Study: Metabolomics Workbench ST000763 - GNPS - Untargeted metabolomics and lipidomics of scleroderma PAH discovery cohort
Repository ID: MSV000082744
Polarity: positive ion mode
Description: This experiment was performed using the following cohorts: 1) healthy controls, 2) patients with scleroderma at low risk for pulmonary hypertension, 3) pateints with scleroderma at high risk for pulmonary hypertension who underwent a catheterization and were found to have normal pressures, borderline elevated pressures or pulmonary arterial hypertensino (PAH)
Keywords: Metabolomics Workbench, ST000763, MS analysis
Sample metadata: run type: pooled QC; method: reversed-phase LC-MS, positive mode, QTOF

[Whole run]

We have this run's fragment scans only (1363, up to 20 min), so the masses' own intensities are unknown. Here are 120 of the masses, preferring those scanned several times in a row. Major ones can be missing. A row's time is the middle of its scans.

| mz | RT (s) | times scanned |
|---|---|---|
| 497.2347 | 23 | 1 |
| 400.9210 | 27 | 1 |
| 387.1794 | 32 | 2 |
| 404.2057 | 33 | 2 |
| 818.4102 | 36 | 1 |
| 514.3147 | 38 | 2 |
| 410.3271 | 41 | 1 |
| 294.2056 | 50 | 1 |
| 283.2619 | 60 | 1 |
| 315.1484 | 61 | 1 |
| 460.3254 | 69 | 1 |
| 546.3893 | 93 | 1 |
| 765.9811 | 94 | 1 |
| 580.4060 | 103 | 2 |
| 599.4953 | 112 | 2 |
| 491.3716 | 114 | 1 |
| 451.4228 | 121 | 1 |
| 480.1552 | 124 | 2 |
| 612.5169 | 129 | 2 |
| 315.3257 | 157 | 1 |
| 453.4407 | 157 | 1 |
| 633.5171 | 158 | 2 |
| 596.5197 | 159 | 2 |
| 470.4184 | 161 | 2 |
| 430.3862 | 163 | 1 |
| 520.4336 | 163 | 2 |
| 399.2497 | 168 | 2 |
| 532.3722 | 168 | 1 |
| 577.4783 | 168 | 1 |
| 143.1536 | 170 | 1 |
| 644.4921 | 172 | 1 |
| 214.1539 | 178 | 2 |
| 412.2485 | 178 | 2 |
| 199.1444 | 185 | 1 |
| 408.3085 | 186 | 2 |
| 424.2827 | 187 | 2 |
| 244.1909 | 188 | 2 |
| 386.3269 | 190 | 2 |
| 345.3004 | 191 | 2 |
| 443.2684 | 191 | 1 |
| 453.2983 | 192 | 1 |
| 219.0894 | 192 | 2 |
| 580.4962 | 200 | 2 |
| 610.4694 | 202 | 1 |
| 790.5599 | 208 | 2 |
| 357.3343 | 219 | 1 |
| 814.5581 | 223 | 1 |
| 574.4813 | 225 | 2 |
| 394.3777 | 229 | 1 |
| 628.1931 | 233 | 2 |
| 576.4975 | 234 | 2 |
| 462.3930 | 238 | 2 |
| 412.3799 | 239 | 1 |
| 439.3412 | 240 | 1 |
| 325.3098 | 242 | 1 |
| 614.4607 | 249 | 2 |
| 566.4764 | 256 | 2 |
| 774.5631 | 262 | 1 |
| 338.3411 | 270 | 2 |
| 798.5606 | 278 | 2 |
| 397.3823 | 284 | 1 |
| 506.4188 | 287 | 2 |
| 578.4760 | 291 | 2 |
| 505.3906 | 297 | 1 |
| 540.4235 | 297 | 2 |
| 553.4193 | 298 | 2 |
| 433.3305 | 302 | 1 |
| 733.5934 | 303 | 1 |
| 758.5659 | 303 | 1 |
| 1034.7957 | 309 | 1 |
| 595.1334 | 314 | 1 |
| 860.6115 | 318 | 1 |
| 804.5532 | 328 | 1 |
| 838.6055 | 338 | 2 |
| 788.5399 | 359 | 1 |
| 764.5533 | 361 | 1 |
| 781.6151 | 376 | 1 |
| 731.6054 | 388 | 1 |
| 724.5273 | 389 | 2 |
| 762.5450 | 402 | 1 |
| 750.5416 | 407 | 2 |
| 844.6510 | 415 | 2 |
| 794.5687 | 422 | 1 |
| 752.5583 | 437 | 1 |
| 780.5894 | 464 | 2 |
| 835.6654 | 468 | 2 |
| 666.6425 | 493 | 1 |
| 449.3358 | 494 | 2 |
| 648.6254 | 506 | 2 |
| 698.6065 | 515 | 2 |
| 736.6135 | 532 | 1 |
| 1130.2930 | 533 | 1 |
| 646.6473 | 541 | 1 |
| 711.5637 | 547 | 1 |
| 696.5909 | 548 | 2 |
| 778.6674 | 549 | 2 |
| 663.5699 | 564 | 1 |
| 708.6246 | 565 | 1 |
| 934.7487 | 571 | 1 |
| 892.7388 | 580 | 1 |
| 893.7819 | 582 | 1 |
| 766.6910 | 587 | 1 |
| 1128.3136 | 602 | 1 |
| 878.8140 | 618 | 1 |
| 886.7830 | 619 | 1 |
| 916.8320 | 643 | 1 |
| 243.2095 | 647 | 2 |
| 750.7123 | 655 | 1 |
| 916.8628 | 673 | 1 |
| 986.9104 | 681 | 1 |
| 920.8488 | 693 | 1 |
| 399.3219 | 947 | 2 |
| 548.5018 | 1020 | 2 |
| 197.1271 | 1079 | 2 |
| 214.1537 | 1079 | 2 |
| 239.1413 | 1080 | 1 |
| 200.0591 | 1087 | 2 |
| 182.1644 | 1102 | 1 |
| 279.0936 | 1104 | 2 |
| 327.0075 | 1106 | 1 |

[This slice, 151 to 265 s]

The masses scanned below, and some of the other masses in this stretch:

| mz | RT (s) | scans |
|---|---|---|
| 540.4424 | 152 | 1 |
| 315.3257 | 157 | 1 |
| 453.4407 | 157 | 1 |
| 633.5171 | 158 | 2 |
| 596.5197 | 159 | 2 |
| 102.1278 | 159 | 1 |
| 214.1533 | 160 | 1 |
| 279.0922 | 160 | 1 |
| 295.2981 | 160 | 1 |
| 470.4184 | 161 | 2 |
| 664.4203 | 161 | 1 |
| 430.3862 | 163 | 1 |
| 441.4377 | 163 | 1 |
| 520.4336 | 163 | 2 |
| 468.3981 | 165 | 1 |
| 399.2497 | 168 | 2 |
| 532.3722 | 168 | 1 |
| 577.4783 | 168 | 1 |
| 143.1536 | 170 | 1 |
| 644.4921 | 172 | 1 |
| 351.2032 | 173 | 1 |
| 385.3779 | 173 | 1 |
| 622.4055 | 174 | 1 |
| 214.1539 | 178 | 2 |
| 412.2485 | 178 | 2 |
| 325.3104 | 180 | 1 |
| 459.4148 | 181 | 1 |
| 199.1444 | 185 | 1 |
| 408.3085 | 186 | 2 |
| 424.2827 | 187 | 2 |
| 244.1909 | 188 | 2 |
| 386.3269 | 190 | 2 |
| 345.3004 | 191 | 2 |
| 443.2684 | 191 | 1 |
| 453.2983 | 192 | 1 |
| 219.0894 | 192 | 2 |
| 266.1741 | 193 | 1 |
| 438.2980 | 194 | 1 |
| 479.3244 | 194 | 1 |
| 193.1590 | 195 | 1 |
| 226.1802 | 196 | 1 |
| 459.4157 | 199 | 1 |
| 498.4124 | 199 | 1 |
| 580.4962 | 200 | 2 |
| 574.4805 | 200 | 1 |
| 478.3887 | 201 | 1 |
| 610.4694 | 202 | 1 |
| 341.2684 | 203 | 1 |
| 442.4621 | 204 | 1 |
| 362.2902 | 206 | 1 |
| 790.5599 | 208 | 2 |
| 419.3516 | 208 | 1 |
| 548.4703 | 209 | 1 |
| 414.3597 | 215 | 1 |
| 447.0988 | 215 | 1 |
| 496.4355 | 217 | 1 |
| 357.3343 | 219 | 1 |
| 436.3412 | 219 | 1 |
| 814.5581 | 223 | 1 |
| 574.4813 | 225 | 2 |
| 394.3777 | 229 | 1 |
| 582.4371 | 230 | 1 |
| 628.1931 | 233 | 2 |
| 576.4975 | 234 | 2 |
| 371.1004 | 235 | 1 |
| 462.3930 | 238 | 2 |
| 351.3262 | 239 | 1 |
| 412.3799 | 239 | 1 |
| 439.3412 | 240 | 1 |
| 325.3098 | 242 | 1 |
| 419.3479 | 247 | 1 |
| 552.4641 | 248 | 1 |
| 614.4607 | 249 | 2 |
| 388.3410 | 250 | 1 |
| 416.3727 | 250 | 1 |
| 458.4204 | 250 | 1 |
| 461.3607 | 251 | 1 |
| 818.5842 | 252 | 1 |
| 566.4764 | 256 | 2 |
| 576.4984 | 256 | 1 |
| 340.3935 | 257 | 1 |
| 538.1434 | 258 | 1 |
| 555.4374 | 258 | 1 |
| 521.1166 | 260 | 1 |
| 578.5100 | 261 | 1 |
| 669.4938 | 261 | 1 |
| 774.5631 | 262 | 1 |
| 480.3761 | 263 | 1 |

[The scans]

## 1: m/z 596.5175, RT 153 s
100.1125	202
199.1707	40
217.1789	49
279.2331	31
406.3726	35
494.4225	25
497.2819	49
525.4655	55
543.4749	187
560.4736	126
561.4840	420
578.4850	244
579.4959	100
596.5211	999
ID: Losses from the precursor: H2O + NH3 to 561.4840. Low-mass fragments fit 100.1125 C6H14N+.

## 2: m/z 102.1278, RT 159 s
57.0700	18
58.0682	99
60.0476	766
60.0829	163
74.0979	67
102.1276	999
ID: Best ion formula, uncertain: C6H16N+.

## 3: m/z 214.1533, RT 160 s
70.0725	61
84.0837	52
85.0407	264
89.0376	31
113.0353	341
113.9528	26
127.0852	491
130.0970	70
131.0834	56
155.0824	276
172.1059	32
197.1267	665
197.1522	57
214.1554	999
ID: Best ion formula, uncertain: C10H20N3O2+. This scan alone may not settle the call.

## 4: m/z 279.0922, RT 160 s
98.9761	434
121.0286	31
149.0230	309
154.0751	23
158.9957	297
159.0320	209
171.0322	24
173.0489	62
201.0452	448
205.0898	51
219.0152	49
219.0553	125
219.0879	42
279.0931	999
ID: Best ion formula, uncertain: C18H16OP+. This spectrum alone may not be enough to confirm it.

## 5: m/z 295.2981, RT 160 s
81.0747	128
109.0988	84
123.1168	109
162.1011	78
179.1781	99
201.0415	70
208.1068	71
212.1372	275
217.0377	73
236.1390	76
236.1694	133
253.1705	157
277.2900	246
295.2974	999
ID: Low-mass fragments fit 123.1168 C9H15+.

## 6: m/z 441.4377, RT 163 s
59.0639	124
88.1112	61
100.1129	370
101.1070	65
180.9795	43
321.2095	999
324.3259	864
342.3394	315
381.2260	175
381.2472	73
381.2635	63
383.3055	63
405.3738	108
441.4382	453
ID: Low-mass fragments fit 101.1070 C5H13N2+, 100.1129 C6H14N+, 88.1112 C5H14N+.

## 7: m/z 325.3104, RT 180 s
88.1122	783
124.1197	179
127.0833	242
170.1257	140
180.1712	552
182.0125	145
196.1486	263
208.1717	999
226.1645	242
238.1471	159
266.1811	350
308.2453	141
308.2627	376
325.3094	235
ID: Low-mass fragments fit 88.1122 C5H14N+.

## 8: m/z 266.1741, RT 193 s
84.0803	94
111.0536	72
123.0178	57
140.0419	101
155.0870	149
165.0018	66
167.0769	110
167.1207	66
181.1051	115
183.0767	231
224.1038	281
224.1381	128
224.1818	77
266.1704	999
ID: Low-mass fragments fit 84.0803 C5H10N+. Possible markers: 84.0803 (lysine or pipecolate immonium).

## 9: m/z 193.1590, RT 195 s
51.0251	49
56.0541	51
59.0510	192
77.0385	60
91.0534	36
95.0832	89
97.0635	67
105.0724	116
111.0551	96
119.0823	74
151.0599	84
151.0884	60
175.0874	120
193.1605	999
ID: Low-mass fragments fit 77.0385 C6H5+.

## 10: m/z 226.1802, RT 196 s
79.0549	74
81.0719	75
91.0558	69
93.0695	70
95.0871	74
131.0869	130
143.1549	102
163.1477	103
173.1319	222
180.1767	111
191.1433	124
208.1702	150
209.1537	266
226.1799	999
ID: The ion is C13H24NO2+. (p = 1.00).
Assigned peaks:
- 79.0549 C6H7+
- 93.0695 C7H9+
- 163.1477 C12H19+ (loss of CH5NO2)
- 173.1319 C13H17+ (loss of 2 H2O + NH3)
- 191.1433 C13H19O+ (loss of H2O + NH3)
- 208.1702 C13H22NO+ (loss of H2O)
- 209.1537 C13H21O2+ (loss of NH3)
- 226.1799 precursor

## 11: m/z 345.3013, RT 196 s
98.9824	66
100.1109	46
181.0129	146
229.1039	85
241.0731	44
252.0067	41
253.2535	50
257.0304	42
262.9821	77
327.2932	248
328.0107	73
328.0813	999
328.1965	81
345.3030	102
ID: Best ion formula, uncertain: C20H41O4+. This scan alone may not settle the call. Some main peaks are unassigned, so the spectrum may be mixed.

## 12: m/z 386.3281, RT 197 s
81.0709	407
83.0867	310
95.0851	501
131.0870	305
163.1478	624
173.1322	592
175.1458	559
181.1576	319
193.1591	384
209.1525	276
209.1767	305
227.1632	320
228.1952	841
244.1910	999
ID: Low-mass fragments fit 173.1322 C13H17+, 163.1478 C12H19+, 95.0851 C7H11+, 83.0867 C6H11+, 81.0709 C6H9+. Candidate ion formulas, none certain: C22H44NO4+, score 0.29.

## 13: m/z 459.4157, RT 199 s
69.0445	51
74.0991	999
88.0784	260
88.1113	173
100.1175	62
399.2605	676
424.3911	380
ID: Low-mass fragments fit 88.1113 C5H14N+, 69.0445 C3H5N2+.

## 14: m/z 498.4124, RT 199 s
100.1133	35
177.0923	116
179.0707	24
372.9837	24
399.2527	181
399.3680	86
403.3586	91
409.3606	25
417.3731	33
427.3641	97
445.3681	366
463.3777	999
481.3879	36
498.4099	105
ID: Ion C29H56NO5+, likely [M+NH4]+ of C29H52O5; structure open. (p = 0.96).
Assigned peaks:
- 177.0923 C11H13O2+
- 403.3586 C27H47O2+
- 445.3681 C29H49O3+ (loss of 2 H2O + NH3)
- 463.3777 C29H51O4+ (loss of H2O + NH3)
- 498.4099 precursor

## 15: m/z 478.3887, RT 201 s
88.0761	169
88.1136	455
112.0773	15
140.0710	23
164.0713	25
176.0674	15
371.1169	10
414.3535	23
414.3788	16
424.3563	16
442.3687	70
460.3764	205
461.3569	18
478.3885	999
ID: The ion is C29H52NO4+.

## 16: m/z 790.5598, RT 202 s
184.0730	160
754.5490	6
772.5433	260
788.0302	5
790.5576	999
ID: Best ion formula, uncertain: C42H81NO10P+. This scan alone may not settle the call.

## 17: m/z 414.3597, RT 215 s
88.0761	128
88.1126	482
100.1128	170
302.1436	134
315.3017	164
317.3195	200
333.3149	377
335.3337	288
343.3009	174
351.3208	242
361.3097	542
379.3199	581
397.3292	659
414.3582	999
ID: The ion is C24H48NO4+. (p = 0.99).
Assigned peaks:
- 317.3195 C23H41+
- 333.3149 C23H41O+
- 343.3009 C24H39O+
- 361.3097 C24H41O2+ (loss of 2 H2O + NH3)
- 379.3199 C24H43O3+ (loss of H2O + NH3)
- 397.3292 C24H45O4+ (loss of NH3)
- 414.3582 precursor

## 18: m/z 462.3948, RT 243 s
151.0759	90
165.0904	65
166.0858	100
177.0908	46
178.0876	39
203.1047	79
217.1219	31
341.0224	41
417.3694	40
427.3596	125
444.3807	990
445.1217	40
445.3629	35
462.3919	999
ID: Best ion formula, uncertain: C29H52NO3+. Another ion of the same compound would help confirm this.

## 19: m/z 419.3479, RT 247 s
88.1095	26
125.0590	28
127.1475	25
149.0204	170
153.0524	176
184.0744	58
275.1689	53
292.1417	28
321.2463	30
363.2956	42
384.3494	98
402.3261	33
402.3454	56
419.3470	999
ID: Low-mass fragments fit 127.1475 C9H19+.

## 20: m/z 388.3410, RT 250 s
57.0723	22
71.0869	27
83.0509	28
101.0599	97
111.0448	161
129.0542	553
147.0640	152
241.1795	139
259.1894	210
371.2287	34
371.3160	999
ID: [M+NH4]+ of C22H42O4, probably Di(2-ethylhexyl) adipate, CCCCC(CC)COC(=O)CCCCC(=O)OCC(CC)CCCC. (p = 0.85).
Assigned peaks:
- 101.0599 C5H9O2+
- 111.0448 C6H7O2+
- 129.0542 C6H9O3+
- 259.1894 C14H27O4+ (piece *OC(=O)CCCCC(=O)OCC(CC)CCCC)
- 371.3160 C22H43O4+ (loss of NH3)
Possible structures for C22H42O4 [M+NH4]+ (probability):
- Di(2-ethylhexyl) adipate, CCCCC(CC)COC(=O)CCCCC(=O)OCC(CC)CCCC, p=85%
- Dioctyl adipate, CCCCCCCCOC(=O)CCCCC(=O)OCCCCCCCC, p=7%
- other, p=8%

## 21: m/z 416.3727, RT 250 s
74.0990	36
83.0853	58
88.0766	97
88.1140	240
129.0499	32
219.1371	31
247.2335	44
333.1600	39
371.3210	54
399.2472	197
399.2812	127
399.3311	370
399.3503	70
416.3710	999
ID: Best ion formula, uncertain: C24H50NO4+. This scan alone may not settle the call.

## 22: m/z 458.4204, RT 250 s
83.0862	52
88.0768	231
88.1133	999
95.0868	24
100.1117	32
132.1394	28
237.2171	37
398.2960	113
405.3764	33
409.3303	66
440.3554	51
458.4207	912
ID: Low-mass fragments fit 88.0768 C4H10NO+, 83.0862 C6H11+.

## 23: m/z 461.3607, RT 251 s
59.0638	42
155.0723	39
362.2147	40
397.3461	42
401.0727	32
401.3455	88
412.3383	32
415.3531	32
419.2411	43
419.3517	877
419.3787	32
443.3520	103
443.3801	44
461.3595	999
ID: Best ion formula, uncertain: C29H49O4+. This scan alone may not settle the call. (p = 0.71).
Assigned peaks:
- 397.3461 C28H45O+ (loss of CH2O2 + H2O)
- 419.3517 C27H47O3+ (loss of C2H2O)
- 443.3520 C29H47O3+ (loss of H2O)
- 461.3595 precursor

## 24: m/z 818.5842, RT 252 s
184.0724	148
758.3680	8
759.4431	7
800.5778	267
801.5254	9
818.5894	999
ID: Ion C44H85NO10P+, likely [M+H]+ of C44H84NO10P; structure open. (p = 0.80).
Assigned peaks:
- 184.0724 C5H15NO4P+
- 800.5778 C44H83NO9P+ (loss of H2O)
- 818.5894 precursor

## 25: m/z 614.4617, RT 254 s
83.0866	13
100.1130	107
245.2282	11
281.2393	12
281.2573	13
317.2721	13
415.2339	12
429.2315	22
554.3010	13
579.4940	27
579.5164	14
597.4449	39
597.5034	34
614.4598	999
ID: Low-mass fragments fit 100.1130 C6H14N+, 83.0866 C6H11+.

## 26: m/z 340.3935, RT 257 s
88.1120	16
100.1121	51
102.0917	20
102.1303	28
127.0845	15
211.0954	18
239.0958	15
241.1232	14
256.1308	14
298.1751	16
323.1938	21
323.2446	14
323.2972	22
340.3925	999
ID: Low-mass fragments fit 100.1121 C6H14N+, 88.1120 C5H14N+.

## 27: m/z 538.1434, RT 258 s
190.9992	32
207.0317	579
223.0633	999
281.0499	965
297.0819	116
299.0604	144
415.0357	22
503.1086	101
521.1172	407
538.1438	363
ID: Losses from the precursor: NH3 to 521.1172, H2O + NH3 to 503.1086.

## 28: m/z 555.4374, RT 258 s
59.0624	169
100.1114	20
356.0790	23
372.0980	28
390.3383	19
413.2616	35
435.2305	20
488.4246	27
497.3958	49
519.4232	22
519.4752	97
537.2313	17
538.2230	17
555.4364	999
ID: Low-mass fragments fit 100.1114 C6H14N+.

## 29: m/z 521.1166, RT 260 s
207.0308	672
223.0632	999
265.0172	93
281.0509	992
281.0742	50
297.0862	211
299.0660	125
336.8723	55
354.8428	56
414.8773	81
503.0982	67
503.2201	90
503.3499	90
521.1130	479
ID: Reads as siloxane background ion. (p = 0.95)

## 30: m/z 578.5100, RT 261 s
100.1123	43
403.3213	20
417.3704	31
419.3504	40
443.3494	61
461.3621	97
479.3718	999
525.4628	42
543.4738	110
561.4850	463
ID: Best ion formula, uncertain: C36H68NO4+. This scan alone may not settle the call.

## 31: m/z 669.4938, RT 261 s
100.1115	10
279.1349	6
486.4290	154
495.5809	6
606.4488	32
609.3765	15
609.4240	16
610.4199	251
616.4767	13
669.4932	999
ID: Ion C35H71N2NaO6P+, likely [M+Na]+ of C35H71N2O6P; structure open. (p = 0.82). Likely class: Sphingolipids.
Assigned peaks:
- 100.1115 C6H14N+
- 609.4240 C33H63NaO6P+ (loss of C2H8N2)
- 610.4199 C32H62NNaO6P+ (loss of C3H9N)
- 669.4932 precursor

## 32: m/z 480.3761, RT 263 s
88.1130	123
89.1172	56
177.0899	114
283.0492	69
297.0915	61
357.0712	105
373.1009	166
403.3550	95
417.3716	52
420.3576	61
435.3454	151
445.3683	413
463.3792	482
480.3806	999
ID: Losses from the precursor: C2H4O2 to 420.3576. Low-mass fragments fit 88.1130 C5H14N+.

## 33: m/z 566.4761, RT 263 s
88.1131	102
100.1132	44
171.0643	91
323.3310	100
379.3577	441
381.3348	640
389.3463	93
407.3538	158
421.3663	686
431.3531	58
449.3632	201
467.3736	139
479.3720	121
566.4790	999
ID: Best ion formula, uncertain: C34H64NO5+. (p = 0.56).
Assigned peaks:
- 88.1131 C5H14N+
- 100.1132 C6H14N+
- 171.0643 C8H11O4+
- 323.3310 C22H43O+
- 379.3577 C25H47O2+
- 381.3348 C24H45O3+
- 407.3538 C26H47O3+
- 421.3663 C27H49O3+
- 449.3632 C28H49O4+
- 467.3736 C28H51O5+ (loss of C6H13N)
- 479.3720 C29H51O5+ (loss of C5H13N)
- 566.4790 precursor

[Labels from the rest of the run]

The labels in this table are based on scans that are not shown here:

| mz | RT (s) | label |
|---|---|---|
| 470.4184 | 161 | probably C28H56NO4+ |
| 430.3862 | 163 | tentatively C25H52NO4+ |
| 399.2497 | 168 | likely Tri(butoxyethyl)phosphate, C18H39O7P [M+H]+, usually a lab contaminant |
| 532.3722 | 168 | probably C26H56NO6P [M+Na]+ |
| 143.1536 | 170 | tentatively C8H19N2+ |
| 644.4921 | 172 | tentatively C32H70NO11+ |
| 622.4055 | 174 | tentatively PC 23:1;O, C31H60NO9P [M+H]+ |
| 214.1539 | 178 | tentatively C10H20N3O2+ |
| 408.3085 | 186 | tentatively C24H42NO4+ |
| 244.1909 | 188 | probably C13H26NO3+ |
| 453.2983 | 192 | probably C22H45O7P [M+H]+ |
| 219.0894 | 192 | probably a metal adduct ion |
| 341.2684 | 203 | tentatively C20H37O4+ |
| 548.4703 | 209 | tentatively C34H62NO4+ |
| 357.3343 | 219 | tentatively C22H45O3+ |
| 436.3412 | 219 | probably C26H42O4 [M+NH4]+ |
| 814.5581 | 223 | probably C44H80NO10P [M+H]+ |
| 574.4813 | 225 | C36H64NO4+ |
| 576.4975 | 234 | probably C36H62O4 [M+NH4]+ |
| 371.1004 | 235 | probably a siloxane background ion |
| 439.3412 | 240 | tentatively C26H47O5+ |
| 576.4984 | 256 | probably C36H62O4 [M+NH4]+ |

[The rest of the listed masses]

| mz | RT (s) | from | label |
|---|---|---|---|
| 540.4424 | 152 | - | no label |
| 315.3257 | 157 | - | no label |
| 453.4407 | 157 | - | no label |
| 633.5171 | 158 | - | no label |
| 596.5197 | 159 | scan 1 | no label |
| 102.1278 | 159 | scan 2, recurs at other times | tentatively C6H16N+ (perhaps background, or a peak's tail) |
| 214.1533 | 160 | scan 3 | tentatively C10H20N3O2+ |
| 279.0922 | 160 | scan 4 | tentatively C18H16OP+ |
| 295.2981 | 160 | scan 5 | no label |
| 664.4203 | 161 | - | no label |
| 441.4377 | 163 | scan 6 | no label |
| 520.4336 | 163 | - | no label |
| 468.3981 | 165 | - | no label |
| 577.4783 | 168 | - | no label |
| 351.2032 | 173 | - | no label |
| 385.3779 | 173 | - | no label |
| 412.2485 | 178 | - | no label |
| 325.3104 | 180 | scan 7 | no label |
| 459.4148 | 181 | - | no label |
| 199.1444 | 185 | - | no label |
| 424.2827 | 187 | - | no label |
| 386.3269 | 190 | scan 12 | no label |
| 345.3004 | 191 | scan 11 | tentatively C20H41O4+ (the spectrum may be mixed) |
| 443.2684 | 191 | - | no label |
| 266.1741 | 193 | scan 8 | no label |
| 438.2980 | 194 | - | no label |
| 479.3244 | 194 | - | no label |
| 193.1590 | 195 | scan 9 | no label |
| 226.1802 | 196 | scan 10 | C13H24NO2+ |
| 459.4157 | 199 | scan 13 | no label |
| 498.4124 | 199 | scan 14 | probably C29H52O5 [M+NH4]+ |
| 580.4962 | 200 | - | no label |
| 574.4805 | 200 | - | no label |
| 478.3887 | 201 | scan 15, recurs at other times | probably C29H52NO4+ (perhaps background, or a peak's tail) |
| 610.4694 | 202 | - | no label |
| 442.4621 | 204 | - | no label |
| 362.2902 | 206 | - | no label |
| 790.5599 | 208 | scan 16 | tentatively C42H81NO10P+ |
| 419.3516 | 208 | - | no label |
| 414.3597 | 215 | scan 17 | C24H48NO4+ |
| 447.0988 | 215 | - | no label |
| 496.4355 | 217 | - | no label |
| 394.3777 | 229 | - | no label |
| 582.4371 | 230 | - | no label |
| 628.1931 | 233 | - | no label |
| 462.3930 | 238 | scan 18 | tentatively C29H52NO3+ |
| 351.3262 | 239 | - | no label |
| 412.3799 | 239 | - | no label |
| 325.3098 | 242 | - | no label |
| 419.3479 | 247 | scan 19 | no label |
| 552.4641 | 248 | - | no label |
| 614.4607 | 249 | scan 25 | no label |
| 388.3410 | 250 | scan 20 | likely Di(2-ethylhexyl) adipate, C22H42O4 [M+NH4]+, usually a lab contaminant |
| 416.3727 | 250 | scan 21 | tentatively C24H50NO4+ |
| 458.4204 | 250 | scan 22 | no label |
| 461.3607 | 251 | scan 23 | tentatively C29H49O4+ |
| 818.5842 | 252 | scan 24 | probably C44H84NO10P [M+H]+ |
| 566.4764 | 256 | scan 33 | tentatively C34H64NO5+ |
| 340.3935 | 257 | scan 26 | no label |
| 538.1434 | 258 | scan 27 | no label |
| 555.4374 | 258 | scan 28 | no label |
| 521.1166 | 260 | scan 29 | probably a siloxane background ion |
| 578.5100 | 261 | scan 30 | tentatively C36H68NO4+ |
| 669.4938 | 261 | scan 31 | probably C35H71N2O6P [M+Na]+ |
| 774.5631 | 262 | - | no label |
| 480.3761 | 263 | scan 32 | no label |